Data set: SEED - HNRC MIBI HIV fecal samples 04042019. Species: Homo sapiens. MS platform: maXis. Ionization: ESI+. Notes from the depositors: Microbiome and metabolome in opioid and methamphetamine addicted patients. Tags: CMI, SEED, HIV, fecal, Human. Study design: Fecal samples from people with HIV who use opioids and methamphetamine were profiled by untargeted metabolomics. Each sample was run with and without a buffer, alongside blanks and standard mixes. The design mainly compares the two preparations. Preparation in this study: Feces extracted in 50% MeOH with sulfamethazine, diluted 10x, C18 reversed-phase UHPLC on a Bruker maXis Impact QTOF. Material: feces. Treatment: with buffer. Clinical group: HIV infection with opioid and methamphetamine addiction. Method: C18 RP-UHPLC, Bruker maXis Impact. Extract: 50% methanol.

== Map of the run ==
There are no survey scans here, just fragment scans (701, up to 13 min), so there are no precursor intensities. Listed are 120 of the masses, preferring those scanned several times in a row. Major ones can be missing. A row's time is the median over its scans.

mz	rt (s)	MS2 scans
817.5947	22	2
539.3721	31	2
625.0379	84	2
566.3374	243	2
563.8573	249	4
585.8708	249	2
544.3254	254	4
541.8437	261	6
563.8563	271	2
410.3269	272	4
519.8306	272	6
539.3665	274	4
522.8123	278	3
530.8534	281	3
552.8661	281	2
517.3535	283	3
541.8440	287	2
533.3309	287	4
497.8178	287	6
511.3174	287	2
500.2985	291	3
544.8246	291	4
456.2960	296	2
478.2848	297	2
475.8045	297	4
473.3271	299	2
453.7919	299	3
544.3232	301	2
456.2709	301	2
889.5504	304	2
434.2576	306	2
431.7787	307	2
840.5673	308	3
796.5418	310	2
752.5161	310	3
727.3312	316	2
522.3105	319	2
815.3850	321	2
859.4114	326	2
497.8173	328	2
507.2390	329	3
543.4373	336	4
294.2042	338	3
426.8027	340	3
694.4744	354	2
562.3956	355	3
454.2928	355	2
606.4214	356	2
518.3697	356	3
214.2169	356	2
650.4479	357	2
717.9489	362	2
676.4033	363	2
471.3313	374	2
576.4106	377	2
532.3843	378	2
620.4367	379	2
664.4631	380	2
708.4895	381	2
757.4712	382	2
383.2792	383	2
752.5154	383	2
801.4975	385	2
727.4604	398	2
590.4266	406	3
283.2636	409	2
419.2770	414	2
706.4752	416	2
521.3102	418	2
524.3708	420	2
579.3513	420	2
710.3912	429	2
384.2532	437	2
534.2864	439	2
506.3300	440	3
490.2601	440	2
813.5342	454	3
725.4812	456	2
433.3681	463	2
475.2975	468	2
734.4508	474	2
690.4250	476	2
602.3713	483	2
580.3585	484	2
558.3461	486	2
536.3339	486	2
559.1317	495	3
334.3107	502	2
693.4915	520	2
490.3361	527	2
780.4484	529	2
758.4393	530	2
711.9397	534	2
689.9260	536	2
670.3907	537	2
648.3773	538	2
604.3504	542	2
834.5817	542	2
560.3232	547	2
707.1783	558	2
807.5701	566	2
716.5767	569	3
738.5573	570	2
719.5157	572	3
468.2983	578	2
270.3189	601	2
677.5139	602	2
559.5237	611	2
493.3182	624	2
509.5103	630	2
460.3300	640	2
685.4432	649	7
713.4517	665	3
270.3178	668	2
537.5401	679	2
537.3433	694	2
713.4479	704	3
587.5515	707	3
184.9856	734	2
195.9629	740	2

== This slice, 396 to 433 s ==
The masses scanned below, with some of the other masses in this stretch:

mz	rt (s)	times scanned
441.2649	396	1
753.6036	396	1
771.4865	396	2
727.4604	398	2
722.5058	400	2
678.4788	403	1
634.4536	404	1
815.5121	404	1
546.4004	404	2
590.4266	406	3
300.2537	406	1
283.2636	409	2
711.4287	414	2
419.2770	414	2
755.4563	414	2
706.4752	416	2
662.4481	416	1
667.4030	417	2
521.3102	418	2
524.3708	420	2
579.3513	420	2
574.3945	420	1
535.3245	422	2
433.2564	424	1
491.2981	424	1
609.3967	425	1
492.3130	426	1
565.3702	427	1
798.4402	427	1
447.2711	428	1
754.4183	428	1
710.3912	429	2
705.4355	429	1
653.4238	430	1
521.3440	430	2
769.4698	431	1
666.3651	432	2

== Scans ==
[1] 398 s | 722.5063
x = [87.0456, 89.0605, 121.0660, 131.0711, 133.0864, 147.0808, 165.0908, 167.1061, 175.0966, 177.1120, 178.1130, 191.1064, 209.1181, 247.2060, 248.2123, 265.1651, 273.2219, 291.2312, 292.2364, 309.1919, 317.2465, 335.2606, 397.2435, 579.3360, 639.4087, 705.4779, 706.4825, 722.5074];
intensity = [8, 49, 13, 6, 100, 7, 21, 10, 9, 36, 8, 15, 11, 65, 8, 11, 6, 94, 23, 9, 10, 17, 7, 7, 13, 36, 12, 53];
Tentatively CCCCCCCCCc1ccc(OCCOCCOCCOCCOCCOCCOCCOCCOCCOCCOCCO)cc1 or a related isomer (C37H68O12, [M+NH4]+). Confidence 0.52.
Chance of each structure for C37H68O12 [M+NH4]+: CCCCCCCCCc1ccc(OCCOCCOCCOCCOCCOCCOCCOCCOCCOCCOCCO)cc1, p=0.27; CCCCCCC(C)(C)c1ccc(OCCOCCOCCOCCOCCOCCOCCOCCOCCOCCOCCO)cc1, p=0.14; CCC(C)CCC(CC)c1ccc(OCCOCCOCCOCCOCCOCCOCCOCCOCCOCCOCCO)cc1, p=0.03; something else, p=0.56
Fragment ions: 722.5074 = C37H72NO12+ precursor; 705.4779 = C37H69O12+ (loss of NH3); 579.3360 = C28H51O12+ (loss of C9H21N); 397.2435 = C18H37O9+; 335.2606 = C21H35O3+; 317.2465 = C21H33O2+; 309.1919 = C14H29O7+; 291.2312 = C19H31O2+; 273.2219 = C19H29O+; 265.1651 = C12H25O6+; 247.2060 = C17H27O+; 209.1181 = C12H17O3+; 191.1064 = C12H15O2+; 177.1120 = C8H17O4+; 175.0966 = C8H15O4+; 167.1061 = C10H15O2+; 165.0908 = C10H13O2+; 147.0808 = C10H11O+; 131.0711 = C6H11O3+; 121.0660 = C8H9O+; 89.0605 = C4H9O2+; 87.0456 = C4H7O2+

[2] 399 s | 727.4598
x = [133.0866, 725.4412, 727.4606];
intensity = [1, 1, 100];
Comes out with scan 1, and together they fit one molecule, C37H68O12, as [M+NH4]+ there and [M+Na]+ here. The ion is then C37H68NaO12+.

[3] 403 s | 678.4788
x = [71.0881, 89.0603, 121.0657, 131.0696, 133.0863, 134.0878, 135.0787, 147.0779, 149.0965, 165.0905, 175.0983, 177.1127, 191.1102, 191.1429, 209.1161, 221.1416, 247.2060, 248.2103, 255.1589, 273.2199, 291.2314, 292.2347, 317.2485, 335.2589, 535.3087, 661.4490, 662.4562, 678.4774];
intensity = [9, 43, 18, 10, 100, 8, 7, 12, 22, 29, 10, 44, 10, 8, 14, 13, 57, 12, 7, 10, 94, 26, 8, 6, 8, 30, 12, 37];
Tentatively CCCCCCCCCc1ccc(OCCOCCOCCOCCOCCOCCOCCOCCOCCOCCO)cc1 or a related isomer (C35H64O11, [M+NH4]+). Confidence 0.51.
Chance of each structure for C35H64O11 [M+NH4]+: CCCCCCCCCc1ccc(OCCOCCOCCOCCOCCOCCOCCOCCOCCOCCO)cc1, p=0.27; CCCCCCC(C)(C)c1ccc(OCCOCCOCCOCCOCCOCCOCCOCCOCCOCCO)cc1, p=0.16; CC(C)CC(C)CC(C)c1ccc(OCCOCCOCCOCCOCCOCCOCCOCCOCCOCCO)cc1, p=0.04; something else, p=0.53
Fragment ions: 678.4774 = C35H68NO11+ precursor; 661.4490 = C35H65O11+ (loss of NH3); 535.3087 = C26H47O11+ (loss of C9H21N); 335.2589 = C21H35O3+; 317.2485 = C21H33O2+; 291.2314 = C19H31O2+; 273.2199 = C19H29O+; 255.1589 = C14H23O4+; 247.2060 = C17H27O+; 209.1161 = C12H17O3+; 191.1429 = C13H19O+; 177.1127 = C8H17O4+; 175.0983 = C8H15O4+; 165.0905 = C10H13O2+; 149.0965 = C10H13O+; 131.0696 = C6H11O3+; 121.0657 = C8H9O+; 89.0603 = C4H9O2+

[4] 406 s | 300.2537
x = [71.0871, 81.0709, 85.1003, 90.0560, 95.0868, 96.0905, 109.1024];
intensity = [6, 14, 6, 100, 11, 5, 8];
Putatively Ala-C14:0 (C17H33NO3, [M+H]+): CCCCCCCCCCCCCC(=O)NC(C)C(=O)O Chain, branch and double-bond positions are not determined.
Fragment ions: 109.1024 = C8H13+ (loss of C9H21NO3); 95.0868 = C7H11+; 90.0560 = C3H8NO2+; 85.1003 = C6H13+; 81.0709 = C6H9+; 71.0871 = C5H11+

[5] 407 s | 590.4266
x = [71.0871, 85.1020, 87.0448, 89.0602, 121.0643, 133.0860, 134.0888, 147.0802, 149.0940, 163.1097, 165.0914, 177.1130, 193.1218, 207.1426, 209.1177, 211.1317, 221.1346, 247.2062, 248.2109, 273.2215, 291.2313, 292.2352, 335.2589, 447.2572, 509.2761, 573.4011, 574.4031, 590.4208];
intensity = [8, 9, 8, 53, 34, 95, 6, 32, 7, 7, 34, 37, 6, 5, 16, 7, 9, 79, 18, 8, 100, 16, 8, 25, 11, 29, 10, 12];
Tentatively CCCCCCCCCc1ccc(OCCOCCOCCOCCOCCOCCOCCOCCO)cc1 or a related isomer (C31H56O9, [M+NH4]+). Confidence 0.52. Class: Phenol ethers.
Chance of each structure for C31H56O9 [M+NH4]+: CCCCCCCCCc1ccc(OCCOCCOCCOCCOCCOCCOCCOCCO)cc1, p=0.30; CCCCCCC(C)(C)c1ccc(OCCOCCOCCOCCOCCOCCOCCOCCO)cc1, p=0.20; something else, p=0.50
Fragment ions: 590.4208 = C31H60NO9+ precursor; 573.4011 = C31H57O9+ (loss of NH3); 447.2572 = C22H39O9+ (loss of C9H21N); 291.2313 = C19H31O2+; 273.2215 = C19H29O+; 247.2062 = C17H27O+; 221.1346 = C17H17+; 211.1317 = C12H19O3+; 209.1177 = C12H17O3+; 193.1218 = C12H17O2+; 165.0914 = C10H13O2+; 147.0802 = C10H11O+; 121.0643 = C8H9O+; 87.0448 = C4H7O2+; 85.1020 = C6H13+; 71.0871 = C5H11+

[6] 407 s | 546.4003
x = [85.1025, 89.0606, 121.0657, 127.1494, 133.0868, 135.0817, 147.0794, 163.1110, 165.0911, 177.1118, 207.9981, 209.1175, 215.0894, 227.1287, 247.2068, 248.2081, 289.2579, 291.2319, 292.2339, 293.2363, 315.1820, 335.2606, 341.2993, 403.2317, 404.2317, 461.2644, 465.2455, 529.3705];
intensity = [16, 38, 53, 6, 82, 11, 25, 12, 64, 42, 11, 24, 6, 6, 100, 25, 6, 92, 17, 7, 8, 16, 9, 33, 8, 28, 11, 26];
Tentatively CCCCCCCCCc1ccc(OCCOCCOCCOCCOCCOCCOCCO)cc1 or a related isomer (C29H52O8, [M+NH4]+). Confidence 0.50.
Chance of each structure for C29H52O8 [M+NH4]+: CCCCCCCCCc1ccc(OCCOCCOCCOCCOCCOCCOCCO)cc1, p=0.21; CCCCCCC(C)(C)c1ccc(OCCOCCOCCOCCOCCOCCOCCO)cc1, p=0.17; something else, p=0.62
Fragment ions: 529.3705 = C29H53O8+ (loss of NH3); 404.2317 = C19H34NO8+ (loss of C10H22); 403.2317 = C20H35O8+ (loss of C9H21N); 315.1820 = C16H27O6+; 291.2319 = C19H31O2+; 247.2068 = C17H27O+; 227.1287 = C12H19O4+; 209.1175 = C12H17O3+; 165.0911 = C10H13O2+; 163.1110 = C11H15O+; 135.0817 = C9H11O+; 127.1494 = C9H19+; 121.0657 = C8H9O+; 85.1025 = C6H13+

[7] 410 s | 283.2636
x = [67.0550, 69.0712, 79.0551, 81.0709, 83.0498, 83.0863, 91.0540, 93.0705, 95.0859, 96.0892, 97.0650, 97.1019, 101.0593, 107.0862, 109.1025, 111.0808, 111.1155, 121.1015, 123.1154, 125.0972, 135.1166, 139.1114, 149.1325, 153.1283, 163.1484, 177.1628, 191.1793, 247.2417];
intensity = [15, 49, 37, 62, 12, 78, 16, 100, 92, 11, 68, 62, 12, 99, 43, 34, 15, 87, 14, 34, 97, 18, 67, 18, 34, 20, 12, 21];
The ion is C18H35O2+. Confidence 1.00. Class: Fatty Acyls.
Fragment ions: 247.2417 = C18H31+ (loss of 2 H2O); 153.1283 = C10H17O+ (loss of C8H18O); 149.1325 = C11H17+; 139.1114 = C9H15O+ (loss of C9H20O); 135.1166 = C10H15+; 125.0972 = C8H13O+ (loss of C10H22O); 121.1015 = C9H13+; 111.0808 = C7H11O+ (loss of C11H24O); 109.1025 = C8H13+ (loss of C10H22O2); 107.0862 = C8H11+; 101.0593 = C5H9O2+ (loss of C13H26); 97.1019 = C7H13+ (loss of C11H22O2); 97.0650 = C6H9O+ (loss of C12H26O); 95.0859 = C7H11+ (loss of C11H24O2); 93.0705 = C7H9+; 91.0540 = C7H7+; 83.0863 = C6H11+; 83.0498 = C5H7O+; 81.0709 = C6H9+; 79.0551 = C6H7+; 69.0712 = C5H9+; 67.0550 = C5H7+

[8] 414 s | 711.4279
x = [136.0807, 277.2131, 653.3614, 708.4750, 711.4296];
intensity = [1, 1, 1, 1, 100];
The ion is C36H64NaO12+. Another ion of the same compound would help confirm this.

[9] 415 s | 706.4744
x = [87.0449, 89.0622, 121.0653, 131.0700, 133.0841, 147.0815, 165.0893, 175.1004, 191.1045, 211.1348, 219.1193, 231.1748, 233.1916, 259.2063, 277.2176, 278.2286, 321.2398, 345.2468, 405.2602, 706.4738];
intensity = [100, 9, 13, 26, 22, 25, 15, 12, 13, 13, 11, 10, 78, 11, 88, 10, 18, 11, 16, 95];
Ion C36H68NO12+, likely [M+NH4]+ of C36H64O12; structure open. Confidence 0.95.
Chance of each structure for C36H64O12 [M+NH4]+: CCCCCCCCc1ccc(OCCOCCOCCOCCOCCOCCOCCOCCOCCOCCOC(C)=O)cc1, p=0.20; CC(=O)OCCOCCOCCOCCOCCOCCOCCOCCOCCOCCOc1ccc(C(C)(C)CC(C)(C)C)cc1 (in silico), p=0.13; something else, p=0.67
Fragment ions: 706.4738 = C36H68NO12+ precursor; 277.2176 = C18H29O2+; 259.2063 = C18H27O+; 233.1916 = C16H25O+; 231.1748 = C16H23O+; 219.1193 = C17H15+; 211.1348 = C12H19O3+; 147.0815 = C10H11O+; 131.0700 = C6H11O3+; 121.0653 = C8H9O+; 87.0449 = C4H7O2+

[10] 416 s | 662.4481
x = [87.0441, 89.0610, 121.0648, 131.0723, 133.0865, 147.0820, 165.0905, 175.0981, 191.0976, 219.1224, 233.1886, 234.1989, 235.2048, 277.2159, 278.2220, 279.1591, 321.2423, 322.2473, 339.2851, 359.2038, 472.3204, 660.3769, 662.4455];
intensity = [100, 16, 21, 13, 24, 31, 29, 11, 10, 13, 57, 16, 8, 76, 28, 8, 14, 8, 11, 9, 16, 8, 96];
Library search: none. No confident formula. Fragments with one fitting formula: 89.0610 C4H9O2+, 87.0441 C4H7O2+. Commonly read as 89.0610 (polyethylene glycol unit), though other structures fit.

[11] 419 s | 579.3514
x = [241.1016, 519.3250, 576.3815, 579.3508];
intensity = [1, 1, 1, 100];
The ion is C30H52NaO9+. Another ion of the same compound would help confirm this.

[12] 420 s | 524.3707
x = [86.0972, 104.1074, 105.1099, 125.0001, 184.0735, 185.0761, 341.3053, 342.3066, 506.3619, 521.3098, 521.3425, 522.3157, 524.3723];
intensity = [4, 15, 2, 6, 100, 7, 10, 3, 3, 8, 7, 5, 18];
LPC 18:0, C26H54NO7P, [M+H]+; lysophosphatidylcholine by its class-specific fragments.
Fragment ions: 524.3723 = C26H55NO7P+ precursor; 341.3053 = C21H41O3+ (loss of C5H14NO4P); 184.0735 = C5H15NO4P+; 125.0001 = C2H6O4P+; 104.1074 = C5H14NO+

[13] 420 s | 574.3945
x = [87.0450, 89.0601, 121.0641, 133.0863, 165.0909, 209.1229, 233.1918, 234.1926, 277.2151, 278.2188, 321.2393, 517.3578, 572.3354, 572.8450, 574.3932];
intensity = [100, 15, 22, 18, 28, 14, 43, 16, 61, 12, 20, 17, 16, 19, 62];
Ion C30H56NO9+, likely [M+NH4]+ of C30H52O9; structure open. Confidence 0.96.
Chance of each structure for C30H52O9 [M+NH4]+: CC(=O)OCCOCCOCCOCCOCCOCCOCCOc1ccc(C(C)(C)CC(C)(C)C)cc1 (in silico), p=0.18; CCCCCCCCc1ccc(OCCOCCOCCOCCOCCOCCOCCOC(C)=O)cc1, p=0.17; CCCCCCCCc1ccc(OCCOCCOCCOCCOCCOCCOCCOCC=O)cc1, p=0.04; something else, p=0.61
Fragment ions: 574.3932 = C30H56NO9+ precursor; 277.2151 = C18H29O2+; 233.1918 = C16H25O+; 165.0909 = C10H13O2+; 121.0641 = C8H9O+; 89.0601 = C4H9O2+; 87.0450 = C4H7O2+

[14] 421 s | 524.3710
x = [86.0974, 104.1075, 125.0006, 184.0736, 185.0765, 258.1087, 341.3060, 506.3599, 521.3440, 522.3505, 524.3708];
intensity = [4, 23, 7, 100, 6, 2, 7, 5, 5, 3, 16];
LPC 18:0, C26H54NO7P, [M+H]+; lysophosphatidylcholine by its class-specific fragments. The spectrum gives chain length, not branching or attachment site.
Fragment ions: 524.3708 = C26H55NO7P+ precursor; 506.3599 = C26H53NO6P+ (loss of H2O); 341.3060 = C21H41O3+ (loss of C5H14NO4P); 184.0736 = C5H15NO4P+; 125.0006 = C2H6O4P+; 104.1075 = C5H14NO+; 86.0974 = C5H12N+

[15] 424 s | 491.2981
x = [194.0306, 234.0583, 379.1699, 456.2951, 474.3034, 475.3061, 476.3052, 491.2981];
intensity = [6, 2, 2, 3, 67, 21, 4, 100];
Ion formula probably C26H44NaO7+. This scan alone may not settle the call.

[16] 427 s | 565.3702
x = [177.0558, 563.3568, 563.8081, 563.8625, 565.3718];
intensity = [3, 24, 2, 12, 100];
Ion formula probably C30H54NaO8+. This scan alone may not settle the call.

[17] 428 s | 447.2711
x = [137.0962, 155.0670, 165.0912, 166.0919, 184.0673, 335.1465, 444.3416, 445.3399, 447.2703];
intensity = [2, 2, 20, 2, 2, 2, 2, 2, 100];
Ion formula probably C24H40NaO6+. This scan alone may not settle the call. Confidence 0.86.
Fragment ions: 447.2703 = C24H40NaO6+ precursor; 335.1465 = C16H24NaO6+ (loss of C8H16); 165.0912 = C10H13O2+; 155.0670 = C6H12NaO3+; 137.0962 = C9H13O+

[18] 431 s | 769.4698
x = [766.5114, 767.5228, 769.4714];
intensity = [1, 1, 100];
The ion is C39H70NaO13+. Another ion of the same compound would help confirm this.

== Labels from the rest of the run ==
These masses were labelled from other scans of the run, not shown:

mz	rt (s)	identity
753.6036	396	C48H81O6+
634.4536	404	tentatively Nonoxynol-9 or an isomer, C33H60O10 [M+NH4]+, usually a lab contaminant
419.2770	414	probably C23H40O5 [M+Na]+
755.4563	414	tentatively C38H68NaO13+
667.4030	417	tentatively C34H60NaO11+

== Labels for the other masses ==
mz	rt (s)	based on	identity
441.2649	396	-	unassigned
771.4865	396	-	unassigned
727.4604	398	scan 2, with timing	probably [M+Na]+ of the molecule that gives 722.5058 (C37H68O12), usually a lab contaminant
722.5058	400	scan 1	tentatively CCCCCCCCCc1ccc(OCCOCCOCCOCCOCCOCCOCCOCCOCCOCCOCCO)cc1 or an isomer, C37H68O12 [M+NH4]+, usually a lab contaminant
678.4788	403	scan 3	tentatively CCCCCCCCCc1ccc(OCCOCCOCCOCCOCCOCCOCCOCCOCCOCCO)cc1 or an isomer, C35H64O11 [M+NH4]+, usually a lab contaminant
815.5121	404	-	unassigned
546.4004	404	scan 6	tentatively CCCCCCCCCc1ccc(OCCOCCOCCOCCOCCOCCOCCO)cc1 or an isomer, C29H52O8 [M+NH4]+, usually a lab contaminant
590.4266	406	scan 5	tentatively CCCCCCCCCc1ccc(OCCOCCOCCOCCOCCOCCOCCOCCO)cc1 or an isomer, C31H56O9 [M+NH4]+, usually a lab contaminant
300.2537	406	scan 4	putatively Ala-C14:0 or an isomer, C17H33NO3 [M+H]+
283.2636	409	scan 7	C18H35O2+
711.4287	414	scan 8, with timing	probably [M+Na]+ of the molecule that gives 706.4752 (C36H64O12)
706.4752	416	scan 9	probably C36H64O12 [M+NH4]+
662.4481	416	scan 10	unassigned
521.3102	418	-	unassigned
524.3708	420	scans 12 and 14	LPC 18:0, C26H54NO7P [M+H]+
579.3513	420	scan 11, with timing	probably [M+Na]+ of the molecule that gives 574.3945 (C30H52O9)
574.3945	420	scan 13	probably C30H52O9 [M+NH4]+
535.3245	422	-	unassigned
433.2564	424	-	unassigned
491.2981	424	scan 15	tentatively C26H44NaO7+
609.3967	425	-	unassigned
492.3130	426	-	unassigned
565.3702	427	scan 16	tentatively C30H54NaO8+
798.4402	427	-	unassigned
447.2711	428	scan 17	tentatively C24H40NaO6+
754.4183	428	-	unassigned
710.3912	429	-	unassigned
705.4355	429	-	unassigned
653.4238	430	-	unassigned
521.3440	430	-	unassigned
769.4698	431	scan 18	probably C39H70NaO13+
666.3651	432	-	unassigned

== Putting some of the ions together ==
- At 400 s, 2 masses probably come from one molecule, tentatively CCCCCCCCCc1ccc(OCCOCCOCCOCCOCCOCCOCCOCCOCCOCCOCCO)cc1 or an isomer (C37H68O12), usually a lab contaminant: 722.5058 [M+NH4]+ and 727.4604 [M+Na]+.
- At 416 s, 2 masses probably come from one molecule, C36H64O12: 706.4752 [M+NH4]+ and 711.4287 [M+Na]+.
- At 420 s, 2 masses probably come from one molecule, C30H52O9: 574.3945 [M+NH4]+ and 579.3513 [M+Na]+.